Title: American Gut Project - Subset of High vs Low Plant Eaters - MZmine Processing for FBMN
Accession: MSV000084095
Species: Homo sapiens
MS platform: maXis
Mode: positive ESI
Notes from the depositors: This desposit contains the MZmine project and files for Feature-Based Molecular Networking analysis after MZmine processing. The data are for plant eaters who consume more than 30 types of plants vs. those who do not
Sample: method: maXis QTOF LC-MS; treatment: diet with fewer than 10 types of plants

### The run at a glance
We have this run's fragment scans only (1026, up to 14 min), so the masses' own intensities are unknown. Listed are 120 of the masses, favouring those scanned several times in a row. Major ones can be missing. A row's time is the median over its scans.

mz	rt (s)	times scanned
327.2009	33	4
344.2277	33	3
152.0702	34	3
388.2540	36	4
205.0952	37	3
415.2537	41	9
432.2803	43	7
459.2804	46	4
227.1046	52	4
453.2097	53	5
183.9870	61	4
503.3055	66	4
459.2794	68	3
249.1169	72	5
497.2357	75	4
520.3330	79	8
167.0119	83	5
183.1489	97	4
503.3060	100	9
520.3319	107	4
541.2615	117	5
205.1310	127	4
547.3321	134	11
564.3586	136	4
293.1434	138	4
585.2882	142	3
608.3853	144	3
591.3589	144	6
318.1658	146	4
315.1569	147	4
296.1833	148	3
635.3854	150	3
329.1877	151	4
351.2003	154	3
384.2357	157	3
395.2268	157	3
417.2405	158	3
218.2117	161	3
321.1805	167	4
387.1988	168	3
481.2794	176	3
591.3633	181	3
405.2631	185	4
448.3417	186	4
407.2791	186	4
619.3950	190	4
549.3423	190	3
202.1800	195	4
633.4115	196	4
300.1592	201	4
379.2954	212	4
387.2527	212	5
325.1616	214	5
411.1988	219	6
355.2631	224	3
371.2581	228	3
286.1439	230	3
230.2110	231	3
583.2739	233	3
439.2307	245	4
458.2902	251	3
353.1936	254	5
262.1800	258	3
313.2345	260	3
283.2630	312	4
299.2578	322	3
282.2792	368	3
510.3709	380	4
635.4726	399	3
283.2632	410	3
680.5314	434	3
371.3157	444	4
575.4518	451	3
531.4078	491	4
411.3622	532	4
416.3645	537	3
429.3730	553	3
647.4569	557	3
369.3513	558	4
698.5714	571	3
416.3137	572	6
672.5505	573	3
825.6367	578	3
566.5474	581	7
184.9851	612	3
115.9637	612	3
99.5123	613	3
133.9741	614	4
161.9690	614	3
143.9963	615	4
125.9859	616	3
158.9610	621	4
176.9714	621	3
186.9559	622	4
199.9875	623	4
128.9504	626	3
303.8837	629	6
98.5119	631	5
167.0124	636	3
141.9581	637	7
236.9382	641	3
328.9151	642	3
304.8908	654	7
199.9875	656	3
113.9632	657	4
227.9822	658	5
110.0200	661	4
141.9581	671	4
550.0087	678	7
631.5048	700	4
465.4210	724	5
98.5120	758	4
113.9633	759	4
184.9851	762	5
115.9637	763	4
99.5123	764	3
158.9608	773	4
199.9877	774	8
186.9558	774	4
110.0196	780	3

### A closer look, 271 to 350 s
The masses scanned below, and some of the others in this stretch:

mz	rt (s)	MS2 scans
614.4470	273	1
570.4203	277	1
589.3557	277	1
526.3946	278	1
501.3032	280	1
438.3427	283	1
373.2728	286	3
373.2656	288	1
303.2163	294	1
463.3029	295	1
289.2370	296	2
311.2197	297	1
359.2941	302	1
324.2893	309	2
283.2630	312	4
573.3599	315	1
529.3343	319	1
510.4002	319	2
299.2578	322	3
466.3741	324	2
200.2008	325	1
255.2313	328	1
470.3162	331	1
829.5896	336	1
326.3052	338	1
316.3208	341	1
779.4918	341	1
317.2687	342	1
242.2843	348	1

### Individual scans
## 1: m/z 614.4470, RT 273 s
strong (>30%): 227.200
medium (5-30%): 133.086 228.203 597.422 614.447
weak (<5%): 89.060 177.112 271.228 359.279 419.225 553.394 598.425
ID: Likely CCCCCCCCCCCC(=O)OCCOCCOCCOCCOCCOCCOCCOCCOCCO or a close isomer (C30H60O11, [M+NH4]+). Class: Fatty Acyls.
Fragment ions:
89.060 C4H9O2+
133.086 C6H13O3+
227.200 C14H27O2+
614.447 precursor

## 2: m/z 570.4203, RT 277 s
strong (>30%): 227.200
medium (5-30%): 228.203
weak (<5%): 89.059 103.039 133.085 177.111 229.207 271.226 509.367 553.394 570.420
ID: Likely CCCCCCCCCCCC(=O)OCCOCCOCCOCCOCCOCCOCCOCCO or a close isomer (C28H56O10, [M+NH4]+). Class: Fatty Acyls.
Fragment ions:
133.085 C6H13O3+
227.200 C14H27O2+
570.420 precursor

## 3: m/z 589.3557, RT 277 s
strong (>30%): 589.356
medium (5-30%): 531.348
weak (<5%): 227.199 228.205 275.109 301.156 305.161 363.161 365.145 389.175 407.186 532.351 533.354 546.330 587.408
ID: Likely CCCCCCCCCCCC(=O)OCCOCCOCCOCCOCCOCCOCCOCC(=O)O or a close isomer (C28H54O11, [M+Na]+).
Fragment ions:
227.199 C14H27O2+
275.109 C10H20NaO7+
363.161 C14H28NaO9+
531.348 C26H52NaO9+
589.356 precursor

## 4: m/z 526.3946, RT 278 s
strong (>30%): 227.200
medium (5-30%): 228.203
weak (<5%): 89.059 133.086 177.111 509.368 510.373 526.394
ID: Likely CCCCCCCCCCCC(=O)OCCOCCOCCOCCOCCOCCOCCO or a close isomer (C26H52O9, [M+NH4]+). Class: Fatty Acyls.
Fragment ions:
227.200 C14H27O2+
509.368 C26H53O9+
526.394 precursor

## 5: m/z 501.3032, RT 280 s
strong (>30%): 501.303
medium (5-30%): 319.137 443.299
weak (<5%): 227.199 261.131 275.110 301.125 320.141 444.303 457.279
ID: Likely CCCCCCCCCCCC(=O)OCCOCCOCCOCCOCCOCC(=O)O or a close isomer (C24H46O9, [M+Na]+). Class: Carboxylic acids and derivatives.
Fragment ions:
227.199 C14H27O2+
275.110 C10H20NaO7+
301.125 C12H22NaO7+
319.137 C14H23O8+
443.299 C24H43O7+
501.303 precursor

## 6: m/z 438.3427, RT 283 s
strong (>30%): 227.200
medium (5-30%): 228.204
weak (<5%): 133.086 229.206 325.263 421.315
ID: Likely CCCCCCCCCCCC(=O)OCCOCCOCCOCCOCCO or a close isomer (C22H44O7, [M+NH4]+). Class: Fatty Acyls.
Fragment ions:
227.200 C14H27O2+

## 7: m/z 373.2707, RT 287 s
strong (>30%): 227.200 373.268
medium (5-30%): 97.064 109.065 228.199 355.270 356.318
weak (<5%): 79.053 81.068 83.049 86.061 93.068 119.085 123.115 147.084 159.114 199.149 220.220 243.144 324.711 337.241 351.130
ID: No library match. No formula scored well. Fragments with one fitting formula: 109.065 C7H9O+, 97.064 C6H9O+.

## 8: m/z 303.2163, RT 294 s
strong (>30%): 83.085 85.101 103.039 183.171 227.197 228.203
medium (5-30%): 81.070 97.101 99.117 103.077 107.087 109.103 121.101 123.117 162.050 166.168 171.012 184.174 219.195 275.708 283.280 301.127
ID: Tentative composition C16H31O5+. This spectrum alone may not be enough to confirm it. Some main peaks are unassigned, so the spectrum may be mixed.

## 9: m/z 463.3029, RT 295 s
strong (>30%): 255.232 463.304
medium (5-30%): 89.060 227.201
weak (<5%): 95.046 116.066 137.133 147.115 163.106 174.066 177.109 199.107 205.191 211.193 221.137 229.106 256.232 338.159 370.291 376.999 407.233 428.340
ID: Ion C25H44NaO6+, likely [M+Na]+ of C25H44O6; structure open. This ion alone may not settle the call.
Fragment ions:
95.046 C4H8NaO+
147.115 C11H15+
227.201 C14H27O2+
229.106 C11H17O5+
255.232 C16H31O2+
463.304 precursor

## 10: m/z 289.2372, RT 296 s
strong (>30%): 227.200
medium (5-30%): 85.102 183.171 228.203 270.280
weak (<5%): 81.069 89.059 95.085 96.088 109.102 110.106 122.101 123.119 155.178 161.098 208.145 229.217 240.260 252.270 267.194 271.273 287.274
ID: Ion C16H33O4+, likely [M+H]+ of C16H32O4; structure open. A better scan would help confirm this.
Ranked candidates for C16H32O4 [M+H]+:
Diethylene glycol monolaurate, CCCCCCCCCCCC(=O)OCCOCCO (40%)
2-(1-hydroxyethoxy)ethyl 2-ethyl-5,6,6-trimethylheptanoate, CCC(CCC(C)C(C)(C)C)C(=O)OCCOC(C)O (3%)
other (57%)
Fragment ions:
85.102 C6H13+
227.200 C14H27O2+

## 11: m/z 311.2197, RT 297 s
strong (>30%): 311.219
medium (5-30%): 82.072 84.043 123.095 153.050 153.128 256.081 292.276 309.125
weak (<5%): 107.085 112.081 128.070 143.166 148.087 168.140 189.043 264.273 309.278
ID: Elutes with scan 10, and together they fit one molecule, C16H32O4, as [M+H]+ there and [M+Na]+ here. So this ion is probably C16H32NaO4+.

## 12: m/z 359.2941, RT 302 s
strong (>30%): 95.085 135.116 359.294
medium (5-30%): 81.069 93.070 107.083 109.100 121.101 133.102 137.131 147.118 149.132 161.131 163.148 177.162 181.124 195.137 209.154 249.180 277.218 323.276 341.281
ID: The ion is C24H39O2+. A better scan would help confirm this.
Fragment ions:
81.069 C6H9+
93.070 C7H9+
95.085 C7H11+
121.101 C9H13+
135.116 C10H15+
149.132 C11H17+
163.148 C12H19+
195.137 C12H19O2+
359.294 precursor

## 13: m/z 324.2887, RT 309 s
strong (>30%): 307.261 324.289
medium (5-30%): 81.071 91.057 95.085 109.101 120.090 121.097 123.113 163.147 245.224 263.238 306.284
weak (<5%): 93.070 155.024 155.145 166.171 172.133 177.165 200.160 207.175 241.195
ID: Tentative composition C20H38NO2+. A better scan would help confirm this.
Fragment ions:
81.071 C6H9+
93.070 C7H9+
95.085 C7H11+
109.101 C8H13+
163.147 C12H19+
172.133 C9H18NO2+
307.261 C20H35O2+
324.289 precursor

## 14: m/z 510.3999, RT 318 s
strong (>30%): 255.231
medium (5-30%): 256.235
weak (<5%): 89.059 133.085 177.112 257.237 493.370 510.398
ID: [M+NH4]+ of C26H52O8; a weak lead is CCCCCCCCCCCCCC(=O)OCCOCCOCCOCCOCCOCCO or something close to it. Class: Fatty Acyls.
Fragment ions:
255.231 C16H31O2+
510.398 precursor

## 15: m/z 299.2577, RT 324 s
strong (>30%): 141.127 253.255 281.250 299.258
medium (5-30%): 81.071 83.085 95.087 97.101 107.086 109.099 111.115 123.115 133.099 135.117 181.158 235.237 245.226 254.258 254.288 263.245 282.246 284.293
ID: The ion is C18H35O3+.

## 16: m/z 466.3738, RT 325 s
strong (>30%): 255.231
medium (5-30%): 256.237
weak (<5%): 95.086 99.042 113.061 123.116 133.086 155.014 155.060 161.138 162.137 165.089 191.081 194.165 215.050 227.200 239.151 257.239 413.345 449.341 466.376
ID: [M+NH4]+ of C24H48O7; a weak lead is CCCCCCCCCCCCCC(=O)OCCOCCOCCOCCOCCO or something close to it. Class: Fatty Acyls.
Fragment ions:
227.200 C14H27O2+
255.231 C16H31O2+
466.376 precursor

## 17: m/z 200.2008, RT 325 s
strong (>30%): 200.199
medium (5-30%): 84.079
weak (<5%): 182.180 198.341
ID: The ion is C12H26NO+. A better scan would help confirm this.

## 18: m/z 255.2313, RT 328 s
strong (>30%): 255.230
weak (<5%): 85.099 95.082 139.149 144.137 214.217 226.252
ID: The ion is C16H31O2+. A better scan would help confirm this.

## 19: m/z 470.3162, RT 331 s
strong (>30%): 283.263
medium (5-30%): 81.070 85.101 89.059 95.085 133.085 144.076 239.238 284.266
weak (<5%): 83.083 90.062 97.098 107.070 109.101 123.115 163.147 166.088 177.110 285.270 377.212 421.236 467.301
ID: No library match. No formula scored well. Fragments with one fitting formula: 133.085 C6H13O3+, 95.085 C7H11+, 89.059 C4H9O2+, 85.101 C6H13+, 81.070 C6H9+.

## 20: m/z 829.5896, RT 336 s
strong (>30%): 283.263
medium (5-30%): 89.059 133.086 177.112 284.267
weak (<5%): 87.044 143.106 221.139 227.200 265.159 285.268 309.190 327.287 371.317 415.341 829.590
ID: Tentative composition C42H85O15+.
Fragment ions:
89.059 C4H9O2+
133.086 C6H13O3+
177.112 C8H17O4+
283.263 C18H35O2+
829.590 precursor

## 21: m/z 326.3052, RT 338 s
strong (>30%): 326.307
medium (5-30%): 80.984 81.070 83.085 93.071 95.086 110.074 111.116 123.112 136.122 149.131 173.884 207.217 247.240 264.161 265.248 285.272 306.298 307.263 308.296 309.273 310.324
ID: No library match. No formula scored well. Losses from the precursor: HF to 306.298. Fragments with one fitting formula: 111.116 C8H15+, 95.086 C7H11+, 83.085 C6H11+, 81.070 C6H9+.

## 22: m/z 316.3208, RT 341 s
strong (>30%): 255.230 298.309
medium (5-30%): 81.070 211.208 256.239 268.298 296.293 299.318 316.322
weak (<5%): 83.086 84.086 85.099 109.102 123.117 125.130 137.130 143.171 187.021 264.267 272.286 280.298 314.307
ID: Tentative composition C19H42NO2+. Some main peaks are unassigned, so the spectrum may be mixed.

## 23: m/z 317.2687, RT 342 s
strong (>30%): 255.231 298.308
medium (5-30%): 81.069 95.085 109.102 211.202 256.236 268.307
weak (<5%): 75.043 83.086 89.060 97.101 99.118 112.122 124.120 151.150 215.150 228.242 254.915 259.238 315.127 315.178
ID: [M+H]+ of C18H36O4; a weak lead is 2-(2-hydroxyethoxy)ethyl tetradecanoate, CCCCCCCCCCCCCC(=O)OCCOCCO or something close to it. Class: Fatty Acyls.
Fragment ions:
81.069 C6H9+
83.086 C6H11+
95.085 C7H11+
255.231 C16H31O2+

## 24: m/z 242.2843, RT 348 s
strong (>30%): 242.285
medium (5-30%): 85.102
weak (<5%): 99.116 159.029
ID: The ion is C16H36N+.

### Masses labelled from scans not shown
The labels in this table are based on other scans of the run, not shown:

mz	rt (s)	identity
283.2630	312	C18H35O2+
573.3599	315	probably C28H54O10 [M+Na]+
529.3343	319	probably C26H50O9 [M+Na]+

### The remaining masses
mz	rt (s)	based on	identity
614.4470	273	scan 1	likely CCCCCCCCCCCC(=O)OCCOCCOCCOCCOCCOCCOCCOCCOCCO or an isomer, C30H60O11 [M+NH4]+, usually a lab contaminant
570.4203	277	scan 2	likely CCCCCCCCCCCC(=O)OCCOCCOCCOCCOCCOCCOCCOCCO or an isomer, C28H56O10 [M+NH4]+, usually a lab contaminant
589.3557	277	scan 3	likely CCCCCCCCCCCC(=O)OCCOCCOCCOCCOCCOCCOCCOCC(=O)O or an isomer, C28H54O11 [M+Na]+, usually a lab contaminant
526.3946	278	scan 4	likely CCCCCCCCCCCC(=O)OCCOCCOCCOCCOCCOCCOCCO or an isomer, C26H52O9 [M+NH4]+, usually a lab contaminant
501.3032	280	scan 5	likely CCCCCCCCCCCC(=O)OCCOCCOCCOCCOCCOCC(=O)O or an isomer, C24H46O9 [M+Na]+, usually a lab contaminant
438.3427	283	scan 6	likely CCCCCCCCCCCC(=O)OCCOCCOCCOCCOCCO or an isomer, C22H44O7 [M+NH4]+, usually a lab contaminant
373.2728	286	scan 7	no label
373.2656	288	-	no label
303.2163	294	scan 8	tentatively C16H31O5+ (the spectrum may be mixed)
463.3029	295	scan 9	probably C25H44O6 [M+Na]+
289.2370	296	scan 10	probably C16H32O4 [M+H]+
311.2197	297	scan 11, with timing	probably [M+Na]+ of the molecule that gives 289.2370 (C16H32O4)
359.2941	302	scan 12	probably C24H39O2+
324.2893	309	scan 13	tentatively C20H38NO2+
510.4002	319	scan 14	tentatively CCCCCCCCCCCCCC(=O)OCCOCCOCCOCCOCCOCCO or an isomer, C26H52O8 [M+NH4]+, usually a lab contaminant
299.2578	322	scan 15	probably C18H35O3+
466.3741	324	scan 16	tentatively CCCCCCCCCCCCCC(=O)OCCOCCOCCOCCOCCO or an isomer, C24H48O7 [M+NH4]+, usually a lab contaminant
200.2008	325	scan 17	probably C12H26NO+
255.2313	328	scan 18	probably C16H31O2+
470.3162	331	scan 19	no label
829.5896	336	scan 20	tentatively C42H85O15+
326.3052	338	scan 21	no label
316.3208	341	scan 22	tentatively C19H42NO2+ (the spectrum may be mixed)
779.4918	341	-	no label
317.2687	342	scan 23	tentatively 2-(2-hydroxyethoxy)ethyl tetradecanoate or an isomer, C18H36O4 [M+H]+, usually a lab contaminant
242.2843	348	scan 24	probably C16H36N+

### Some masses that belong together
- At 296 s, 2 masses probably come from one molecule, C16H32O4: 289.2370 [M+H]+ and 311.2197 [M+Na]+.